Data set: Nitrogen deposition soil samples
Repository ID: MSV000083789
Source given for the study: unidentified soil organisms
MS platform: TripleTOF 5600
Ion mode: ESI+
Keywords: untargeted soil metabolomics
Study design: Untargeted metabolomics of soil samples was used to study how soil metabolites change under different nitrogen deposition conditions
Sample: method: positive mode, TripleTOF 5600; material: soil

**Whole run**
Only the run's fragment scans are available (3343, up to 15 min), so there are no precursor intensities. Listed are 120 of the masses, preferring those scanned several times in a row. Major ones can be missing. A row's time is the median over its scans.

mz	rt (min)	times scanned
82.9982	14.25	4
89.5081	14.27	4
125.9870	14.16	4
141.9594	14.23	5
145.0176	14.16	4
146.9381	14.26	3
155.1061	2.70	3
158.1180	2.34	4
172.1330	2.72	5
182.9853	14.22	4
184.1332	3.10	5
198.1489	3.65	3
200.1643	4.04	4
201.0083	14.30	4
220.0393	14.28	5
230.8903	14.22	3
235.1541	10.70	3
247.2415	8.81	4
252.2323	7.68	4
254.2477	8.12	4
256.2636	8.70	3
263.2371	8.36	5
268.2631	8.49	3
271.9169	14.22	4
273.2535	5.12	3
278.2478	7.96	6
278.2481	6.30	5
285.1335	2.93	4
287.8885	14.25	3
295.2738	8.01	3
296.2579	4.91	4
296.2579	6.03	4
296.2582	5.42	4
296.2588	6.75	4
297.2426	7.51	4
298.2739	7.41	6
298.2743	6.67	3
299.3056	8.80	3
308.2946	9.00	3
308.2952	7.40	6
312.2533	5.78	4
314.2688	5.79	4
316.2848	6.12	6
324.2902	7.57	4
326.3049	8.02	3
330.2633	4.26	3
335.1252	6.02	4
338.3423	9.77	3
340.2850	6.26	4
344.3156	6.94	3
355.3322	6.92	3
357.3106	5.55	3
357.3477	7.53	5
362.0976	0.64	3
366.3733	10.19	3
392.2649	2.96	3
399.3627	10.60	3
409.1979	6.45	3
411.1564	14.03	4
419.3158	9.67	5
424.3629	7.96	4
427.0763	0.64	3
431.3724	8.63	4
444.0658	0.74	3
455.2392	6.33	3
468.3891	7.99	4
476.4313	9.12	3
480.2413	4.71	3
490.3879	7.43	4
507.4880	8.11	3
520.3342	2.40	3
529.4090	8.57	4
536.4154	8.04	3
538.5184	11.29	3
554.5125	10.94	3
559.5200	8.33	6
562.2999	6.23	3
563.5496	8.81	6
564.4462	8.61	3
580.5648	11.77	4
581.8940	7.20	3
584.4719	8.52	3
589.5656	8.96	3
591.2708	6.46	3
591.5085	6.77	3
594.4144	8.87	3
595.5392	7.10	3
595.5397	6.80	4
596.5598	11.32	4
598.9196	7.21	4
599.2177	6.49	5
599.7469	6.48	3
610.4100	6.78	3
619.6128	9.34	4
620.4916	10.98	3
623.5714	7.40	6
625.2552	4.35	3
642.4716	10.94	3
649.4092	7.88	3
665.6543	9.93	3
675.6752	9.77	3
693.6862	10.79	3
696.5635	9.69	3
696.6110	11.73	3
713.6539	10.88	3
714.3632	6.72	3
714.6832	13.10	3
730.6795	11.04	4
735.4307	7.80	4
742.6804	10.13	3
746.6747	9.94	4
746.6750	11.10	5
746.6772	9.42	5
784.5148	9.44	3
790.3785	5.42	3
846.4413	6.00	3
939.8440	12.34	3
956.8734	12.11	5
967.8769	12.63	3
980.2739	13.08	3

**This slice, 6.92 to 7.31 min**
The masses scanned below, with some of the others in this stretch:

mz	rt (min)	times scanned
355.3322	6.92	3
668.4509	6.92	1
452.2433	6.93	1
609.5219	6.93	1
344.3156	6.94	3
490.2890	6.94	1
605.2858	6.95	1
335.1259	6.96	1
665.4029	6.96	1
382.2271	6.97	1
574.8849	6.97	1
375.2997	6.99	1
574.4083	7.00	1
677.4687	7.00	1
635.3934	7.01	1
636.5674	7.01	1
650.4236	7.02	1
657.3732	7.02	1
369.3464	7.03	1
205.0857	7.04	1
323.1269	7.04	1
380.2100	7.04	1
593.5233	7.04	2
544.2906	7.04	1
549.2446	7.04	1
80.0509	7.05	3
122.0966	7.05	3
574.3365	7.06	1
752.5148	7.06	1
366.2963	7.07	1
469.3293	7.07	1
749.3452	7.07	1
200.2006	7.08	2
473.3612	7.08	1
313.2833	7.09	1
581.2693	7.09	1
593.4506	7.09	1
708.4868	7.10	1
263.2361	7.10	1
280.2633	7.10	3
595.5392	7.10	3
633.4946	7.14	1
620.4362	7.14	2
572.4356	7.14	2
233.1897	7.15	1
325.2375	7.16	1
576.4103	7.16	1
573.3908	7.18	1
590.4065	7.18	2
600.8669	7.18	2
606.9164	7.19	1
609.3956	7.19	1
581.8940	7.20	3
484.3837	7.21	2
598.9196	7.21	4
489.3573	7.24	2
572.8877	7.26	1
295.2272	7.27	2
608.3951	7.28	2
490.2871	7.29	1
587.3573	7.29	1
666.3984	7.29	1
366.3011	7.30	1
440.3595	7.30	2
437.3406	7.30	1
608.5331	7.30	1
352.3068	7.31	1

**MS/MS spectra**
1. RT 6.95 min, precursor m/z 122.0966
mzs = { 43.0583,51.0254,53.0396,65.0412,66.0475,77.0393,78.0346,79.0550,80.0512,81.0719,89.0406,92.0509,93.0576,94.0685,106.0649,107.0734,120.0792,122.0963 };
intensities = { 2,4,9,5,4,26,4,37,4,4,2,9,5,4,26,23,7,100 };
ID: Likely formula C8H11N ([M+H]+, ion C8H12N+). (p = 0.98).
Ranked candidates for C8H11N [M+H]+:
2,4,6-Trimethylpyridine, Cc1cc(C)nc(C)c1: 28%
2,3,6-trimethylpyridine, Cc1ccc(C)c(C)n1: 6%
2,3,5-Trimethylpyridine, Cc1cnc(C)c(C)c1: 4%
other: 62%
Peak assignments:
53.0396: C4H5+
77.0393: C6H5+
78.0346: C5H4N+
79.0550: C6H7+
93.0576: C6H7N+•
106.0649: C7H8N+
107.0734: C7H9N+•
122.0963: precursor

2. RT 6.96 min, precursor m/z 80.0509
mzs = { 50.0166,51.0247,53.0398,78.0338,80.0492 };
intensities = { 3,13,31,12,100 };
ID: Ion formula C5H6N+; adduct and structure open.

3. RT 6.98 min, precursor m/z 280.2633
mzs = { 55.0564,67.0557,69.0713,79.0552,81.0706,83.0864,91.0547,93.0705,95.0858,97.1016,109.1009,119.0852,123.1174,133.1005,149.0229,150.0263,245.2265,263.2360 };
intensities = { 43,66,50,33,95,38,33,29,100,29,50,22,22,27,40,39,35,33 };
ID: Ion formula C18H34NO+; adduct and structure open. (p = 1.00).
Peak assignments:
79.0552: C6H7+
81.0706: C6H9+
83.0864: C6H11+
91.0547: C7H7+
93.0705: C7H9+
95.0858: C7H11+
97.1016: C7H13+
109.1009: C8H13+
119.0852: C9H11+
123.1174: C9H15+
133.1005: C10H13+
245.2265: C18H29+
263.2360: C18H31O+

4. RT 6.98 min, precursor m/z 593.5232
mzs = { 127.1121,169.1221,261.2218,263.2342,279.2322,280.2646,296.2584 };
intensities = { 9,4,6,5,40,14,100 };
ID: Formula candidates: C36H69N2O4+, score 0.40.

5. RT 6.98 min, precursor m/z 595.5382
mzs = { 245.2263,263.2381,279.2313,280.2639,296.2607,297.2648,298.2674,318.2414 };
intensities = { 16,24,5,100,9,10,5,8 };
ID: Tentative composition C36H71N2O4+. (p = 0.65).
Peak assignments:
245.2263: C18H29+
263.2381: C18H31O+
279.2313: C18H31O2+
280.2639: C18H34NO+
296.2607: C18H34NO2+
318.2414: C20H32NO2+

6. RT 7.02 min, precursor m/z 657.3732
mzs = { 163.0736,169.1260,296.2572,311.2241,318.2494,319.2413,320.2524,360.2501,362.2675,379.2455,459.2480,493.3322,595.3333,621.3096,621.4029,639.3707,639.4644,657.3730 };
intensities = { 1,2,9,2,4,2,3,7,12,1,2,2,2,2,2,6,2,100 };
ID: Ion formula C39H54NaO7+; adduct and structure open. This ion alone may not settle the call.

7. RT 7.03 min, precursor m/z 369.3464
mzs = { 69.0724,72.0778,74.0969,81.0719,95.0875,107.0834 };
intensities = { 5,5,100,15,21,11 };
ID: Low-mass fragments fit 74.0969 C4H12N+. Formula candidates: C22H45N2O2+, score 0.17.

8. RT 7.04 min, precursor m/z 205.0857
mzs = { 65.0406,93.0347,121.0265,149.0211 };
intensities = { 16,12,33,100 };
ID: Ion formula C12H13O3+; adduct and structure open. A better scan would help confirm this. Much of the strong signal is not assigned to this ion.

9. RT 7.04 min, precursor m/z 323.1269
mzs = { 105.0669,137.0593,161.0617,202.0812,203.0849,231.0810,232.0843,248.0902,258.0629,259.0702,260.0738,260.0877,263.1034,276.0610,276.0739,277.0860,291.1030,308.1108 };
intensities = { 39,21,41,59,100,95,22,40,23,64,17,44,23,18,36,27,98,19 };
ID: Mass differences fit C2H6O to 277.0860.

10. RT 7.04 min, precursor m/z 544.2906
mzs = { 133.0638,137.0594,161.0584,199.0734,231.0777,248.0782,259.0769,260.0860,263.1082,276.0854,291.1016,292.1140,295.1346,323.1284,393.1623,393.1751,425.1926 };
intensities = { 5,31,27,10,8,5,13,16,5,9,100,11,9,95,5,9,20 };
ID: Likely formula C30H38O8 ([M+NH4]+, ion C30H42NO8+). (p = 0.99).
Ranked candidates for C30H38O8 [M+NH4]+:
COc1cc(C2Oc3c(OC)cc(C=CCOC(=O)CC(C)C)cc3C2COC(=O)CC(C)C)ccc1O: 49%
other: 51%
Peak assignments:
137.0594: C8H9O2+
248.0782: C9H14NO7+
259.0769: C18H11O2+
263.1082: C18H15O2+
276.0854: C14H14NO5+
291.1016: C19H15O3+
292.1140: C22H14N+
295.1346: C19H19O3+
323.1284: C20H19O4+

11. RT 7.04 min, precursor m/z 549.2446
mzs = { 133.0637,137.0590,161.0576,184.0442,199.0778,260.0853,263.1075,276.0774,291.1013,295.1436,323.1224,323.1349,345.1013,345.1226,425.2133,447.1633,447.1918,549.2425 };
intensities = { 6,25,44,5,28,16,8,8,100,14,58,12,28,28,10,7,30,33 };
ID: Appears at about the same time as scan 10, and the two masses fit one molecule, C30H38O8, as [M+NH4]+ there and [M+Na]+ here. Tentatively COc1cc(C2Oc3c(OC)cc(C=CCOC(=O)CC(C)C)cc3C2COC(=O)CC(C)C)ccc1O (C30H38O8, [M+Na]+). A better scan would help confirm this. (p = 0.68).
Ranked candidates for C30H38O8 [M+Na]+:
COc1cc(C2Oc3c(OC)cc(C=CCOC(=O)CC(C)C)cc3C2COC(=O)CC(C)C)ccc1O: 68%
other: 32%
Peak assignments:
137.0590: C8H9O2+
161.0576: C8H10NaO2+
263.1075: C18H15O2+
549.2425: precursor

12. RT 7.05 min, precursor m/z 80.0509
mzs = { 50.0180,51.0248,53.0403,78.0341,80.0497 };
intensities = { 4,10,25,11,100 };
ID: Ion formula C5H6N+; adduct and structure open.

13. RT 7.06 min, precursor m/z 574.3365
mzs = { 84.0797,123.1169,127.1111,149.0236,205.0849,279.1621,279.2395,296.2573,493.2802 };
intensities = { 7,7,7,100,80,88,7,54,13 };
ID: Tentative composition C32H48NO8+. This ion alone may not settle the call. (p = 0.51).
Peak assignments:
123.1169: C9H15+
127.1111: C8H15O+
149.0236: C8H5O3+
205.0849: C12H13O3+
279.1621: C19H21NO+•
296.2573: C18H34NO2+
493.2802: C27H41O8+

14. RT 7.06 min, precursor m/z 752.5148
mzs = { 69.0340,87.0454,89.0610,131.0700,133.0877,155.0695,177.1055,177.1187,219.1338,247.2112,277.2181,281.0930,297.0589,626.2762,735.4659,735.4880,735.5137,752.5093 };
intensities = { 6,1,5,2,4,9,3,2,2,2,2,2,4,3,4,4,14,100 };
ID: Mass differences fit NH3 to 735.4880. Low-mass fragments fit 69.0340 C4H5O+.

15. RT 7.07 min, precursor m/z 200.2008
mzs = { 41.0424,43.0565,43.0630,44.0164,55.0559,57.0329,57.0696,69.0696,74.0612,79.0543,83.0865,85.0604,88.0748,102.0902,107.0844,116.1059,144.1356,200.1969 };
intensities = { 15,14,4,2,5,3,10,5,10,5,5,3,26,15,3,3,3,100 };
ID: Low-mass fragments fit 88.0748 C4H10NO+, 83.0865 C6H11+, 74.0612 C3H8NO+, 69.0696 C5H9+, 57.0696 C4H9+, 57.0329 C3H5O+.

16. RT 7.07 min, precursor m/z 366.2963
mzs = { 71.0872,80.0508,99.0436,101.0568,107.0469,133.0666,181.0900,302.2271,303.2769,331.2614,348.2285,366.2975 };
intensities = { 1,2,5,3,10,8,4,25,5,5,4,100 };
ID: Ion formula C20H41NNaO3+; adduct and structure open. This ion alone may not settle the call.

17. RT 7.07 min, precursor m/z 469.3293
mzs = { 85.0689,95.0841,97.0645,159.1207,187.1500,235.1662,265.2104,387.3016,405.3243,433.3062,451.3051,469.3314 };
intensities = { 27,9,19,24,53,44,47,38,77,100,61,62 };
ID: Tentative composition C30H45O4+. A better scan would help confirm this.

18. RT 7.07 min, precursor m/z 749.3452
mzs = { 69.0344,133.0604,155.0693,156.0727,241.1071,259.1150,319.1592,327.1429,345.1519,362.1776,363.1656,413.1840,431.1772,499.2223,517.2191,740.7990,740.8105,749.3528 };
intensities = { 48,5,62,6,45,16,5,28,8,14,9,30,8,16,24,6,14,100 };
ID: Low-mass fragments fit 69.0344 C4H5O+.

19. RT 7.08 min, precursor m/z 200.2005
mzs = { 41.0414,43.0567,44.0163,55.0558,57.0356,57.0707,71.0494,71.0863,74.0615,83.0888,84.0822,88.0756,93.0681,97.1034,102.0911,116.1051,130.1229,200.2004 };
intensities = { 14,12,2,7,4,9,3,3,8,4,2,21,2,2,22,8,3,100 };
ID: Ion formula C12H26NO+; adduct and structure open. A better scan would help confirm this.

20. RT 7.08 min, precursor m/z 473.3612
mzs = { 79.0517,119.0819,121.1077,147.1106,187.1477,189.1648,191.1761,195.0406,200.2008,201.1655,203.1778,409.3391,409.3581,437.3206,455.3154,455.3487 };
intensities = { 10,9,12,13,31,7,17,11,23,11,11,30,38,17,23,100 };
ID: Tentative composition C30H49O4+. This ion alone may not settle the call.

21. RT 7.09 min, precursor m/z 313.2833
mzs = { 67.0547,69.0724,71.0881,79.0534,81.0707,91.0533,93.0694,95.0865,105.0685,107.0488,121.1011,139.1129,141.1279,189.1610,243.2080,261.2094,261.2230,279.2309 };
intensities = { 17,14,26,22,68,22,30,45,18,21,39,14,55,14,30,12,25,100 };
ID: Low-mass fragments fit 141.1279 C9H17O+, 95.0865 C7H11+, 93.0694 C7H9+, 81.0707 C6H9+, 67.0547 C5H7+. Formula candidates: C18H37N2O2+, score 0.12.

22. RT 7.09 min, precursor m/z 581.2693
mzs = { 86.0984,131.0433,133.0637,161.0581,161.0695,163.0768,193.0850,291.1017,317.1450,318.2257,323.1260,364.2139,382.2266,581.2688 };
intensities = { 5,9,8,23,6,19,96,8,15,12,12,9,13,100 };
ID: Likely formula C31H42O9 ([M+Na]+, ion C31H42NaO9+). A better scan would help confirm this. (p = 0.86).
Ranked candidates for C31H42O9 [M+Na]+:
COc1cc(C(OC)C(COC(=O)CC(C)C)Oc2ccc(C=CCOC(=O)CC(C)C)cc2OC)ccc1O: 43%
other: 57%
Peak assignments:
161.0581: C8H10NaO2+
291.1017: C19H15O3+
382.2266: C26H31NaO+•
581.2688: precursor

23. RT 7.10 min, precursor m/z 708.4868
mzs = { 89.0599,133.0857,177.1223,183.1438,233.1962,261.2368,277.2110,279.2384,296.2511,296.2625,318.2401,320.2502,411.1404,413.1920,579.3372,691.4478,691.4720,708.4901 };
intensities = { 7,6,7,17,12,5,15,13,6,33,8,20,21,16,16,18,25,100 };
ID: Low-mass fragments fit 89.0599 C4H9O2+.

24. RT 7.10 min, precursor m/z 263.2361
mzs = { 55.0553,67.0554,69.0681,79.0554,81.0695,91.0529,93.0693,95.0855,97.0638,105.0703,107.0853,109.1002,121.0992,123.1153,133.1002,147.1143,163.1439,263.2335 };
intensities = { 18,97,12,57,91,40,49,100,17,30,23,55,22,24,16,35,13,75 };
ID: Formula candidates: C18H31O+, score 0.60. Assuming C18H31O+: fragments: 109.1002 C8H13+, 107.0853 C8H11+, 105.0703 C8H9+, 97.0638 C6H9O+, 95.0855 C7H11+, 93.0693 C7H9+, 81.0695 C6H9+, 79.0554 C6H7+, 67.0554 C5H7+, 55.0553 C4H7+.

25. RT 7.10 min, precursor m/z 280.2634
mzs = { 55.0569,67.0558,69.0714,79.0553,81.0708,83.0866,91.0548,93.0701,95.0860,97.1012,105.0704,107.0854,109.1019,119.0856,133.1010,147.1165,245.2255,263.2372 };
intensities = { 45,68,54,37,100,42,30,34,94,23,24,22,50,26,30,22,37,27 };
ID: Ion formula C18H34NO+; adduct and structure open. (p = 1.00). Class: Fatty Acyls.
Peak assignments:
79.0553: C6H7+
81.0708: C6H9+
83.0866: C6H11+
91.0548: C7H7+
93.0701: C7H9+
95.0860: C7H11+
97.1012: C7H13+
105.0704: C8H9+
107.0854: C8H11+
109.1019: C8H13+
119.0856: C9H11+
133.1010: C10H13+
147.1165: C11H15+
245.2255: C18H29+
263.2372: C18H31O+

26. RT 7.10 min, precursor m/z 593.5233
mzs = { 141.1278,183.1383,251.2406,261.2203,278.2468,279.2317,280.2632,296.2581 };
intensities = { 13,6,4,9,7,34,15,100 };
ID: Formula candidates: C36H69N2O4+, score 0.24.

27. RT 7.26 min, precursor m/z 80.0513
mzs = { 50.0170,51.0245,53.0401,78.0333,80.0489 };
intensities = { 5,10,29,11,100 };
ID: Ion formula C5H6N+; adduct and structure open.

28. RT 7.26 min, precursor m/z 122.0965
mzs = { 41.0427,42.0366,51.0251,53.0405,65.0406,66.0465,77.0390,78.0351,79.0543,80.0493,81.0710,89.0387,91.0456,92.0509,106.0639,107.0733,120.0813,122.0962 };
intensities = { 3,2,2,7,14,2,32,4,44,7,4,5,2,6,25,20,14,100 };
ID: Likely formula C8H11N ([M+H]+, ion C8H12N+). (p = 0.99). Class: Pyridines and derivatives.
Ranked candidates for C8H11N [M+H]+:
2,4,6-Trimethylpyridine, Cc1cc(C)nc(C)c1: 28%
2,3,6-trimethylpyridine, Cc1ccc(C)c(C)n1: 6%
2,3,5-Trimethylpyridine, Cc1cnc(C)c(C)c1: 4%
other: 62%
Peak assignments:
77.0390: C6H5+
79.0543: C6H7+
80.0493: C5H6N+
81.0710: C6H9+
107.0733: C7H9N+•
122.0962: precursor

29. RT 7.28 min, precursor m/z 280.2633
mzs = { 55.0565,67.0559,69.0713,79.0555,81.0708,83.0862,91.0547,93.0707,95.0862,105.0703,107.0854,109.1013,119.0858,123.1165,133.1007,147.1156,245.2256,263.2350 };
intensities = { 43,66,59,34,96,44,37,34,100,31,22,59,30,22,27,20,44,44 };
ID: Ion formula C18H34NO+; adduct and structure open. (p = 1.00). Class: Fatty Acyls.
Peak assignments:
81.0708: C6H9+
83.0862: C6H11+
91.0547: C7H7+
93.0707: C7H9+
95.0862: C7H11+
105.0703: C8H9+
107.0854: C8H11+
109.1013: C8H13+
119.0858: C9H11+
123.1165: C9H15+
133.1007: C10H13+
245.2256: C18H29+

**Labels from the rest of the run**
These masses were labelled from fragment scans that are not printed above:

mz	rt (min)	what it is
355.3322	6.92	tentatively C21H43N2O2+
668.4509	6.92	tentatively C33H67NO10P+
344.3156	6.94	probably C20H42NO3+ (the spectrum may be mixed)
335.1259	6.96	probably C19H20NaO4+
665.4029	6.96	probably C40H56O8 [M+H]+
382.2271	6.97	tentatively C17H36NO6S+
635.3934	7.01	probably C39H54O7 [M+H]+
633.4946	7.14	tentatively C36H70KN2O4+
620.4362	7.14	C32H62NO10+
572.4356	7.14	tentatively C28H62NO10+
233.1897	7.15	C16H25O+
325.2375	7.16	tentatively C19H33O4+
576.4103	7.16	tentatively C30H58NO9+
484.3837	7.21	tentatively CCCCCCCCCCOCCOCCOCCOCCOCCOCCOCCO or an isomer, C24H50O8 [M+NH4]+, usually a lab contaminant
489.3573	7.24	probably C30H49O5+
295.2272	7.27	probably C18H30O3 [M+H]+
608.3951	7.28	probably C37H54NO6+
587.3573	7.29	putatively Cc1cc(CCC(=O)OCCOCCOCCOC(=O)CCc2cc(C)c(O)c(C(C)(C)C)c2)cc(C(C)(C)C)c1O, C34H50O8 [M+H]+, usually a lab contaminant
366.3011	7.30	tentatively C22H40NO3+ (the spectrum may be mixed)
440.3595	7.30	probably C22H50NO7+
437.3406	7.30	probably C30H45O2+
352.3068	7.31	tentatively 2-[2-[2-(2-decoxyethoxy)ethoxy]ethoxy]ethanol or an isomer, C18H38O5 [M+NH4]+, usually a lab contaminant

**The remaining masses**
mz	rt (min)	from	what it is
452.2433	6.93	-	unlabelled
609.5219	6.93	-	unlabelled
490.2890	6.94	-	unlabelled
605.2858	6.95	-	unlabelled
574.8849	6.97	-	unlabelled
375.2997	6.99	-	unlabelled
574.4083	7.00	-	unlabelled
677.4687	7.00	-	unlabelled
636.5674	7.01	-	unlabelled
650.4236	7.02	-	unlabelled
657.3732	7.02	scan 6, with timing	probably [M+Na]+ of the molecule that gives 635.3934 (C39H54O7)
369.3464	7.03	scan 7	unlabelled
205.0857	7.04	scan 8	probably C12H13O3+ (the spectrum may be mixed)
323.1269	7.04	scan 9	unlabelled
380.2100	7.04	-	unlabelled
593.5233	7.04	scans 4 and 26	unlabelled
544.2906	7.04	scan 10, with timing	probably [M+NH4]+ of the molecule that gives 549.2446 (C30H38O8)
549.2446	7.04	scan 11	tentatively COc1cc(C2Oc3c(OC)cc(C=CCOC(=O)CC(C)C)cc3C2COC(=O)CC(C)C)ccc1O, C30H38O8 [M+Na]+
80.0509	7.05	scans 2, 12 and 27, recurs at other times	probably C5H6N+ (perhaps background, or a peak's tail)
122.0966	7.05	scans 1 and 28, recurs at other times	probably C8H11N [M+H]+ (perhaps background, or a peak's tail)
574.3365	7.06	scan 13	tentatively C32H48NO8+
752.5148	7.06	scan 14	unlabelled
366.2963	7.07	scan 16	probably C20H41NNaO3+
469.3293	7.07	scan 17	tentatively C30H45O4+
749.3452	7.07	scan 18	unlabelled
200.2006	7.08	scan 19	probably C12H26NO+
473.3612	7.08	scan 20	tentatively C30H49O4+
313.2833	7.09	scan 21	unlabelled
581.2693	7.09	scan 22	probably C31H42O9 [M+Na]+
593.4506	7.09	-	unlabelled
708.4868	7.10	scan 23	unlabelled
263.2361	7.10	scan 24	unlabelled
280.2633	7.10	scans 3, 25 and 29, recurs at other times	C18H34NO+ (perhaps background, or a peak's tail)
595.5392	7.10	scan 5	tentatively C36H71N2O4+
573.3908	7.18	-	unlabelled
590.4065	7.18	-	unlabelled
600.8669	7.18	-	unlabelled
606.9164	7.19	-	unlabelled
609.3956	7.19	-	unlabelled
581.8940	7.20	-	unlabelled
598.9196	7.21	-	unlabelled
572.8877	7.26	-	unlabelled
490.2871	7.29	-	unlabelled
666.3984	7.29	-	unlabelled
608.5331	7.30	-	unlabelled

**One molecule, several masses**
- At 7.01 min, 2 masses probably come from one molecule, C39H54O7: 635.3934 [M+H]+ and 657.3732 [M+Na]+.
- At 7.04 min, 2 masses probably come from one molecule, tentatively COc1cc(C2Oc3c(OC)cc(C=CCOC(=O)CC(C)C)cc3C2COC(=O)CC(C)C)ccc1O (C30H38O8): 549.2446 [M+Na]+ and 544.2906 [M+NH4]+.